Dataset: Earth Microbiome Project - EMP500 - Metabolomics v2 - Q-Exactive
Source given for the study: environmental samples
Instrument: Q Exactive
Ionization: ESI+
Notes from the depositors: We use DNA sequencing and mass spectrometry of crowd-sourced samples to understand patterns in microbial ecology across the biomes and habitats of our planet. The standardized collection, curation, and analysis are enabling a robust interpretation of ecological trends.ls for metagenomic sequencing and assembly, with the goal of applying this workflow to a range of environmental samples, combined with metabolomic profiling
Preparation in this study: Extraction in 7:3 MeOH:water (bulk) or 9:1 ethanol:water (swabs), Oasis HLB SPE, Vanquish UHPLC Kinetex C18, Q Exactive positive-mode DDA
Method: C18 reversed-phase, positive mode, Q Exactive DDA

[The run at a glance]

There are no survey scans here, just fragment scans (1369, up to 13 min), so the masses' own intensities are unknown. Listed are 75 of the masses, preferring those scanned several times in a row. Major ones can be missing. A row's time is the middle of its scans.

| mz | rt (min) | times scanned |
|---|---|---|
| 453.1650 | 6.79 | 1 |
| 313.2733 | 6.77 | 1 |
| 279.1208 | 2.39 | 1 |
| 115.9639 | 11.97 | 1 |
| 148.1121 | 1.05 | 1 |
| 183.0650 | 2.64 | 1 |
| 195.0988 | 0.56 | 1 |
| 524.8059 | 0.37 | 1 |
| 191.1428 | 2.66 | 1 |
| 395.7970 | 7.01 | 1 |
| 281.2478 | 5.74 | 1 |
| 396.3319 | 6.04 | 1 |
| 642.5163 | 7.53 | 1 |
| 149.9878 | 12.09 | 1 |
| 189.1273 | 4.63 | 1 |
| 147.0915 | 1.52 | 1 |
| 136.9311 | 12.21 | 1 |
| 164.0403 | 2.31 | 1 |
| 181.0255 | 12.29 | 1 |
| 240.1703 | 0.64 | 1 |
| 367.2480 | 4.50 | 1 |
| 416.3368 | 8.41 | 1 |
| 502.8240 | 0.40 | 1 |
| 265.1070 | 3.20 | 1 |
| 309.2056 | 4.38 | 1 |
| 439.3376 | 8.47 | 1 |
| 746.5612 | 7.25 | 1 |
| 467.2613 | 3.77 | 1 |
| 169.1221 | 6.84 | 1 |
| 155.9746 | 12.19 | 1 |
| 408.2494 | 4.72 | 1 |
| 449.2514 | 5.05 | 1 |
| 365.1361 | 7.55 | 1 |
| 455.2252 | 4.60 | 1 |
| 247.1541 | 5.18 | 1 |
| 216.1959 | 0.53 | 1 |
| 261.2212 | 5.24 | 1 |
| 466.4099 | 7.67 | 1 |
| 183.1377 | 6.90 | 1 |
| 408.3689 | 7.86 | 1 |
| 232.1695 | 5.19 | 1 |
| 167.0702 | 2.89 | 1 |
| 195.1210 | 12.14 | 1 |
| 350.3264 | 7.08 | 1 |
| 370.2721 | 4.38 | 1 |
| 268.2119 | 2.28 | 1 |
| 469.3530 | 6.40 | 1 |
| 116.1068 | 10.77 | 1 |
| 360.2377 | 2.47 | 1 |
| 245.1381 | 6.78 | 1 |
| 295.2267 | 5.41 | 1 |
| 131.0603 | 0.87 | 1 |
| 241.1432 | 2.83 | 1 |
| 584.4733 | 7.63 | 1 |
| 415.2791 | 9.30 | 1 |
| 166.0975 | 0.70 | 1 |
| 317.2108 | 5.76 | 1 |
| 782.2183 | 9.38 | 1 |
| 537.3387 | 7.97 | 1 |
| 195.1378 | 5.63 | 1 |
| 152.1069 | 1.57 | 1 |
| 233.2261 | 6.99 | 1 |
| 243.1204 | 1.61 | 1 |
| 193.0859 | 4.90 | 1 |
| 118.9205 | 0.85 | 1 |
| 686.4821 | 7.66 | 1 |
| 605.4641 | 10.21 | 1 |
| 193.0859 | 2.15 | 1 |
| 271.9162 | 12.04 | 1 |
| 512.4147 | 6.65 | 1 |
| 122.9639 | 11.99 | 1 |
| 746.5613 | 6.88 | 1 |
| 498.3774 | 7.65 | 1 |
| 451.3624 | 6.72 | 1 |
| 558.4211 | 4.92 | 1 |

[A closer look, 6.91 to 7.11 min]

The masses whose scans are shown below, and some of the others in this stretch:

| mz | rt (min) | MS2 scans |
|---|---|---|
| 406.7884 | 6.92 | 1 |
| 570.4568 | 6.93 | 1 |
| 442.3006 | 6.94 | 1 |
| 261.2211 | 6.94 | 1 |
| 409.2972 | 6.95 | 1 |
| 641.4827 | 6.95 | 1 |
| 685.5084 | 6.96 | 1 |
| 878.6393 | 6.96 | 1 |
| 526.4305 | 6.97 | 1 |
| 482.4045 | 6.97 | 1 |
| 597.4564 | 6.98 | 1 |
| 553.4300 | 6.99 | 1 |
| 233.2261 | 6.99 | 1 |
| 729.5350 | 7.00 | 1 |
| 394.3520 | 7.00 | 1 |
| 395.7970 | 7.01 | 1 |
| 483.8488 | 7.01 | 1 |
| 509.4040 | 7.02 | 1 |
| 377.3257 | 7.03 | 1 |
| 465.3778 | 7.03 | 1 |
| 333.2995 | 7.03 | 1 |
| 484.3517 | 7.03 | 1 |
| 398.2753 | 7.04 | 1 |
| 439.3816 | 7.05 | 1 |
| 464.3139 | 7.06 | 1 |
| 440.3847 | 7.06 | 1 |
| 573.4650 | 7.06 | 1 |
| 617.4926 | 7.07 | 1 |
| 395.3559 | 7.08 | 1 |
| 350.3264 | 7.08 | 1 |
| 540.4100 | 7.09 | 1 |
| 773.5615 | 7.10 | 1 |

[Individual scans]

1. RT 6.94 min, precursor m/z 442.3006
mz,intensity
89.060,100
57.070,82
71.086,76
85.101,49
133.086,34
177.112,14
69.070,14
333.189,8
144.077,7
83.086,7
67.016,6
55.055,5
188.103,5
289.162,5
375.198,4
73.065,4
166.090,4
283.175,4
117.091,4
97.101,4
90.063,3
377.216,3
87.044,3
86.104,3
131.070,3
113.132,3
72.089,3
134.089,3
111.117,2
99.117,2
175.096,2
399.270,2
Candidate ion formulas, none certain: C20H44NO9+ 0.73. Top candidate: [M+NH4]+ of C20H40O9. If C20H44NO9+: assigned ions: 177.112 C8H17O4+, 133.086 C6H13O3+, 89.060 C4H9O2+, 85.101 C6H13+, 83.086 C6H11+, 73.065 C4H9O+, 71.086 C5H11+, 69.070 C5H9+, 57.070 C4H9+, 55.055 C4H7+.

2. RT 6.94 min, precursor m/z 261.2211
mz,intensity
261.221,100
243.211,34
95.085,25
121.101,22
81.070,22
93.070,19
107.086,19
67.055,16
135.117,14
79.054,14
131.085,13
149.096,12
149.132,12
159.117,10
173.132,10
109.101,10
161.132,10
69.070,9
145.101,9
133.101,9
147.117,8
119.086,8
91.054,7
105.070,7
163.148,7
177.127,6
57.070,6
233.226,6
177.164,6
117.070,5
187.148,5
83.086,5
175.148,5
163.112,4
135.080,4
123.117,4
Tentatively the lipid FA 18:3 (C18H30O2, [M+H-H2O]+). Estimated probability 0.53.
Annotated peaks:
- 261.221 C18H29O+ precursor
- 243.211 C18H27+ (H2O lost)
- 233.226 C17H29+ (CO lost)
- 187.148 C14H19+ (C4H10O lost)
- 177.164 C13H21+ (C5H8O lost)
- 177.127 C12H17O+ (C6H12 lost)
- 175.148 C13H19+ (C5H10O lost)
- 173.132 C13H17+ (C5H12O lost)
- 163.148 C12H19+ (C6H10O lost)
- 163.112 C11H15O+ (C7H14 lost)
- 161.132 C12H17+
- 159.117 C12H15+
- 149.132 C11H17+
- 149.096 C10H13O+
- 147.117 C11H15+
- 145.101 C11H13+
- 135.117 C10H15+
- 135.080 C9H11O+
- 133.101 C10H13+
- 131.085 C10H11+
- 123.117 C9H15+
- 121.101 C9H13+
- 119.086 C9H11+
- 117.070 C9H9+
- 109.101 C8H13+
- 107.086 C8H11+
- 105.070 C8H9+
- 95.085 C7H11+
- 93.070 C7H9+
- 91.054 C7H7+
- 83.086 C6H11+
- 81.070 C6H9+
- 79.054 C6H7+
- 69.070 C5H9+
- 67.055 C5H7+
- 57.070 C4H9+

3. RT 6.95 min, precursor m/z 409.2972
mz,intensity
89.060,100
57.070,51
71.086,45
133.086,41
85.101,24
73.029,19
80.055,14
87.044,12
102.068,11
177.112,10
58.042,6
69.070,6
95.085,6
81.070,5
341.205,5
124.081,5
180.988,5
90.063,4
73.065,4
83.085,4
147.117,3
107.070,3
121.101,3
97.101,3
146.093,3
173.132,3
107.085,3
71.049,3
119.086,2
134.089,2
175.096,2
By mass alone: 133.086 C6H13O3+, 95.085 C7H11+, 89.060 C4H9O2+, 87.044 C4H7O2+, 85.101 C6H13+, 81.070 C6H9+, 73.029 C3H5O2+, 71.086 C5H11+, 69.070 C5H9+, 57.070 C4H9+. Possible markers: 133.086 (polyethylene glycol unit), 89.060 (polyethylene glycol unit). Candidate ion formulas, none certain: C21H45O5S+ 0.08.

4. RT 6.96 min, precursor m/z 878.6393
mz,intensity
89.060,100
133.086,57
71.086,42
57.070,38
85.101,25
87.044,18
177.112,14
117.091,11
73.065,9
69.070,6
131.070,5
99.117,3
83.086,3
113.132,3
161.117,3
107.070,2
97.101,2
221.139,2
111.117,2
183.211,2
Tentatively CCCCCCCCCCCCCOCCOCCOCCOCCOCCOCCOCCOCCOCCOCCOCCOCCOCCOCCOCCO or a related isomer (C43H88O16, [M+NH4]+). Estimated probability 0.51. Class: Organooxygen compounds.
Possible structures for C43H88O16 [M+NH4]+ (probability):
- CCCCCCCCCCCCCOCCOCCOCCOCCOCCOCCOCCOCCOCCOCCOCCOCCOCCOCCOCCO (28%)
- CC(C)CCCCCCCCCCOCCOCCOCCOCCOCCOCCOCCOCCOCCOCCOCCOCCOCCOCCOCCO (7%)
- not listed (65%)
Annotated peaks:
- 177.112 C8H17O4+
- 133.086 C6H13O3+
- 131.070 C6H11O3+
- 117.091 C6H13O2+
- 89.060 C4H9O2+
- 87.044 C4H7O2+
- 85.101 C6H13+
- 73.065 C4H9O+
- 71.086 C5H11+
- 69.070 C5H9+
- 57.070 C4H9+

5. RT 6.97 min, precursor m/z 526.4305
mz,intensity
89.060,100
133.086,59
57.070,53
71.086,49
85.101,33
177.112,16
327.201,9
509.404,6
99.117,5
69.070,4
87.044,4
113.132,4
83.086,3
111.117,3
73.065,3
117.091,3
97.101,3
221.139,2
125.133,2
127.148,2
Tentatively CCCCCCCCCCCCCOCCOCCOCCOCCOCCOCCOCCO or a related isomer (C27H56O8, [M+NH4]+). Estimated probability 0.69. Class: Organooxygen compounds.
Annotated peaks:
- 509.404 C27H57O8+ (NH3 lost)
- 327.201 C14H31O8+
- 99.117 C7H15+
- 85.101 C6H13+
- 71.086 C5H11+
- 69.070 C5H9+
- 57.070 C4H9+

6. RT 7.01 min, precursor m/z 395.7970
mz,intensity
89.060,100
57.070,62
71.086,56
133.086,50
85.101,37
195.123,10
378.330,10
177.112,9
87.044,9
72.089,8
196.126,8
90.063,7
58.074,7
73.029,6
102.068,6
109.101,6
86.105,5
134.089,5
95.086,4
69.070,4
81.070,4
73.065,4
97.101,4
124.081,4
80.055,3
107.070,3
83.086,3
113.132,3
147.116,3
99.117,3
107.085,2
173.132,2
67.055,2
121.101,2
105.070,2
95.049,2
By mass alone: 133.086 C6H13O3+, 109.101 C8H13+, 89.060 C4H9O2+, 87.044 C4H7O2+, 85.101 C6H13+, 73.029 C3H5O2+, 71.086 C5H11+, 57.070 C4H9+. Possible markers: 133.086 (polyethylene glycol unit), 89.060 (polyethylene glycol unit).

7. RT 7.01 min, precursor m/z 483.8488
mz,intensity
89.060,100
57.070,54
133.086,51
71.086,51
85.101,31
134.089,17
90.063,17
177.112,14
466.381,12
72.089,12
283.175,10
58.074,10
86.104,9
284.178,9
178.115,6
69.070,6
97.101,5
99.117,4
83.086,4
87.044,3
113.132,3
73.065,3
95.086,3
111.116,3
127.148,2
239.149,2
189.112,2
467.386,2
By mass alone: 133.086 C6H13O3+, 97.101 C7H13+, 89.060 C4H9O2+, 85.101 C6H13+, 71.086 C5H11+, 69.070 C5H9+, 57.070 C4H9+. Possible markers: 133.086 (polyethylene glycol unit), 89.060 (polyethylene glycol unit).

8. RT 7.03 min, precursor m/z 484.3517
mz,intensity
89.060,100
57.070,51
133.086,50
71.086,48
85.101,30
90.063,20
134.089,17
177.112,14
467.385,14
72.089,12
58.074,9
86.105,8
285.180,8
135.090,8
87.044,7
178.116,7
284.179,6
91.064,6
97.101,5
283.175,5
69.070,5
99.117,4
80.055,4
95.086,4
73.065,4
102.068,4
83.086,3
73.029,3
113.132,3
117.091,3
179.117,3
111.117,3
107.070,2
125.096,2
By mass alone: 133.086 C6H13O3+, 97.101 C7H13+, 89.060 C4H9O2+, 87.044 C4H7O2+, 85.101 C6H13+, 71.086 C5H11+, 57.070 C4H9+. Possible markers: 133.086 (polyethylene glycol unit), 89.060 (polyethylene glycol unit).

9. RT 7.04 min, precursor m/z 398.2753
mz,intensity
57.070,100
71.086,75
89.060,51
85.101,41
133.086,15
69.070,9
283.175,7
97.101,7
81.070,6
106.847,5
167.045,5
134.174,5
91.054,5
By mass alone: 133.086 C6H13O3+, 97.101 C7H13+, 89.060 C4H9O2+, 85.101 C6H13+, 81.070 C6H9+, 71.086 C5H11+, 69.070 C5H9+, 57.070 C4H9+. Possible markers: 133.086 (polyethylene glycol unit), 89.060 (polyethylene glycol unit). Candidate ion formulas, none certain: C18H40NO8+ 0.47.

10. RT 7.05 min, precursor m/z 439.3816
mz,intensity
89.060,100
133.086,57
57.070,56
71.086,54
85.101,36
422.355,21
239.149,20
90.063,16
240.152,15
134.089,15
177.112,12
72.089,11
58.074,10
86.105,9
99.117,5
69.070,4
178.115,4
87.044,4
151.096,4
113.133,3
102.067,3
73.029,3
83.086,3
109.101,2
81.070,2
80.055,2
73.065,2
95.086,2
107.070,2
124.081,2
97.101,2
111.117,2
Ion C23H52NO6+, likely [M+NH4]+ of C23H48O6; structure open. Estimated probability 0.92. Class: Organooxygen compounds. The selected precursor is its M+1 isotope peak.

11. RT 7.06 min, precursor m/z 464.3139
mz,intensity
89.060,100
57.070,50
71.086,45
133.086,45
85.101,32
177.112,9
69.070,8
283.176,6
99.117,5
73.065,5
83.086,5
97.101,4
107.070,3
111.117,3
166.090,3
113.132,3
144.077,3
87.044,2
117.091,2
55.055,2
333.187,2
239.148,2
Tentative composition C23H47NO6P+. This scan alone may not settle the call. Estimated probability 0.82.
Annotated peaks:
- 99.117 C7H15+
- 97.101 C7H13+
- 85.101 C6H13+
- 83.086 C6H11+
- 73.065 C4H9O+
- 71.086 C5H11+
- 69.070 C5H9+
- 57.070 C4H9+

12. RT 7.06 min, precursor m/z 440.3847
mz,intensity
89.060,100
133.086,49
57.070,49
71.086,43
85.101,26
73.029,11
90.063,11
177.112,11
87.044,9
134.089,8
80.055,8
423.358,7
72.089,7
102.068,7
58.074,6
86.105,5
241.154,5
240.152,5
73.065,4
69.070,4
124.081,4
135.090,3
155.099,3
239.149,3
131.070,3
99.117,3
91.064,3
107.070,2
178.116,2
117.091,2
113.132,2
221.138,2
By mass alone: 133.086 C6H13O3+, 89.060 C4H9O2+, 87.044 C4H7O2+, 85.101 C6H13+, 73.029 C3H5O2+, 71.086 C5H11+, 57.070 C4H9+. Possible markers: 133.086 (polyethylene glycol unit), 89.060 (polyethylene glycol unit).

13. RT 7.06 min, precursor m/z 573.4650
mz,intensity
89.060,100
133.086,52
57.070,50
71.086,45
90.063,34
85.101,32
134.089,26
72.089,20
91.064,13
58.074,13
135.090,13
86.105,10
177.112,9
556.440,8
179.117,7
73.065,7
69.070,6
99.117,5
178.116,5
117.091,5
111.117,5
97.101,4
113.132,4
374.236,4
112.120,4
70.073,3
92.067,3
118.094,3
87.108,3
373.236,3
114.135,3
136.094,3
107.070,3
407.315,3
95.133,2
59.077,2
By mass alone: 133.086 C6H13O3+, 99.117 C7H15+, 89.060 C4H9O2+, 85.101 C6H13+, 73.065 C4H9O+, 71.086 C5H11+, 69.070 C5H9+, 57.070 C4H9+. Possible markers: 133.086 (polyethylene glycol unit), 89.060 (polyethylene glycol unit).

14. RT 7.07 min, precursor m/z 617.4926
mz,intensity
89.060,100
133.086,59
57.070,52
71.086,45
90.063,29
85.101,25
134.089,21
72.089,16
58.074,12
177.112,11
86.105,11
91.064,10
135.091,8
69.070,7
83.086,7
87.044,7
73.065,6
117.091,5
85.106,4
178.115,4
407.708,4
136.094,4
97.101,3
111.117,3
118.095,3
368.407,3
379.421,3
Tentative composition C30H69N2O10+. Another ion of the same compound would help confirm this. Estimated probability 0.69.
Annotated peaks:
- 177.112 C8H17O4+
- 133.086 C6H13O3+
- 117.091 C6H13O2+
- 89.060 C4H9O2+
- 87.044 C4H7O2+
- 85.101 C6H13+
- 83.086 C6H11+
- 73.065 C4H9O+
- 71.086 C5H11+
- 69.070 C5H9+
- 57.070 C4H9+

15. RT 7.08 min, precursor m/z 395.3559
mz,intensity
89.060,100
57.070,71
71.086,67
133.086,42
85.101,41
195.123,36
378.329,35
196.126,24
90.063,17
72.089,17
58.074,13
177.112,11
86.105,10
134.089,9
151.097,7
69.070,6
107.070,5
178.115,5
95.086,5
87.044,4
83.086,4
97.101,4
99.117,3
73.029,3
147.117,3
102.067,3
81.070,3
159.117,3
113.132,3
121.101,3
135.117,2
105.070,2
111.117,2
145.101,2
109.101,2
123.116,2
Losses from the precursor: NH3 to 378.329. By mass alone: 151.097 C6H15O4+, 133.086 C6H13O3+, 89.060 C4H9O2+, 85.101 C6H13+, 71.086 C5H11+, 69.070 C5H9+, 57.070 C4H9+. Possible markers: 133.086 (polyethylene glycol unit), 89.060 (polyethylene glycol unit).

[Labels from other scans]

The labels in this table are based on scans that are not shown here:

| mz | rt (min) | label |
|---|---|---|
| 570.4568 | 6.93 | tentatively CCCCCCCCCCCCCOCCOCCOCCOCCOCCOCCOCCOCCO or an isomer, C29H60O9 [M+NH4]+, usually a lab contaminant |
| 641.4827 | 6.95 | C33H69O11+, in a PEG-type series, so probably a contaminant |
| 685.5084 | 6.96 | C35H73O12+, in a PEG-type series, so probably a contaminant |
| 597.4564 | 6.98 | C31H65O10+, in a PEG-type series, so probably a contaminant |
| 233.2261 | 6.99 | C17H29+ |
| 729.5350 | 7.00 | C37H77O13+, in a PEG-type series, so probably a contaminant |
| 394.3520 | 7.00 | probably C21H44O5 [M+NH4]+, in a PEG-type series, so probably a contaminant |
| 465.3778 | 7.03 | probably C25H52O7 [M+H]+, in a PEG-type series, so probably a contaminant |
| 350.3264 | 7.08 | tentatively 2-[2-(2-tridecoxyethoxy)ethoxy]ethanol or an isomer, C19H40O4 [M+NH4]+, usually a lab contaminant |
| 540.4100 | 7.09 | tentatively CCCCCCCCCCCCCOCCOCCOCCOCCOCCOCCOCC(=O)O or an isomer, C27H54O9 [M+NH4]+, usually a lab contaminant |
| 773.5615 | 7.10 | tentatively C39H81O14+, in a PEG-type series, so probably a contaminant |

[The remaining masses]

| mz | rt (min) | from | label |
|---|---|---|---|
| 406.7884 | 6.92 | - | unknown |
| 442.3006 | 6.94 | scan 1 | unknown |
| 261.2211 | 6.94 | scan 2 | tentatively FA 18:3, C18H30O2 [M+H-H2O]+ |
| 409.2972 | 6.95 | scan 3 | unknown |
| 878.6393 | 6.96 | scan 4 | tentatively CCCCCCCCCCCCCOCCOCCOCCOCCOCCOCCOCCOCCOCCOCCOCCOCCOCCOCCOCCO or an isomer, C43H88O16 [M+NH4]+, usually a lab contaminant |
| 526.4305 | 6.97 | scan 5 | tentatively CCCCCCCCCCCCCOCCOCCOCCOCCOCCOCCOCCO or an isomer, C27H56O8 [M+NH4]+, usually a lab contaminant |
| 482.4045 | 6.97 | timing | probably [M+NH4]+ of the molecule that gives 465.3778 (C25H52O7), in a PEG-type series, so probably a contaminant |
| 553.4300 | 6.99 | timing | probably [M+H]+ of the molecule that gives 570.4568 (tentatively CCCCCCCCCCCCCOCCOCCOCCOCCOCCOCCOCCOCCO or an isomer), usually a lab contaminant |
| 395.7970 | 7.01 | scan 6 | unknown |
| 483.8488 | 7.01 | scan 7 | unknown |
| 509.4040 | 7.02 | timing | probably [M+H]+ of the molecule that gives 526.4305 (tentatively CCCCCCCCCCCCCOCCOCCOCCOCCOCCOCCOCCO or an isomer), usually a lab contaminant |
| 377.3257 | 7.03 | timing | probably [M+H]+ of the molecule that gives 394.3520 (C21H44O5), in a PEG-type series, so probably a contaminant |
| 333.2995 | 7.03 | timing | probably [M+H]+ of the molecule that gives 350.3264 (tentatively 2-[2-(2-tridecoxyethoxy)ethoxy]ethanol or an isomer), usually a lab contaminant |
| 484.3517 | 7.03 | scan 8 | unknown |
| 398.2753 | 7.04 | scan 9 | unknown |
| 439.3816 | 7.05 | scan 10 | perhaps an isotope peak of C23H52NO6+ |
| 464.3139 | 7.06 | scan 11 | tentatively C23H47NO6P+ |
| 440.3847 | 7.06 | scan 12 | unknown |
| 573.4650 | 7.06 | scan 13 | unknown |
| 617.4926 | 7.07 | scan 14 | tentatively C30H69N2O10+ |
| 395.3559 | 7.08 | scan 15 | unknown |

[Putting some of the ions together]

- At 6.93 min, 2 masses probably come from one molecule, tentatively CCCCCCCCCCCCCOCCOCCOCCOCCOCCOCCOCCOCCO or an isomer (C29H60O9), usually a lab contaminant: 570.4568 [M+NH4]+ and 553.4300 [M+H]+.
- At 6.97 min, 2 masses probably come from one molecule, tentatively CCCCCCCCCCCCCOCCOCCOCCOCCOCCOCCOCCO or an isomer (C27H56O8), usually a lab contaminant: 526.4305 [M+NH4]+ and 509.4040 [M+H]+.
- At 7.00 min, 2 masses probably come from one molecule, C21H44O5, in a PEG-type series, so probably a contaminant: 394.3520 [M+NH4]+ and 377.3257 [M+H]+.
- At 7.03 min, 2 masses probably come from one molecule, C25H52O7, in a PEG-type series, so probably a contaminant: 465.3778 [M+H]+ and 482.4045 [M+NH4]+.
- At 7.08 min, 2 masses probably come from one molecule, tentatively 2-[2-(2-tridecoxyethoxy)ethoxy]ethanol or an isomer (C19H40O4), usually a lab contaminant: 350.3264 [M+NH4]+ and 333.2995 [M+H]+.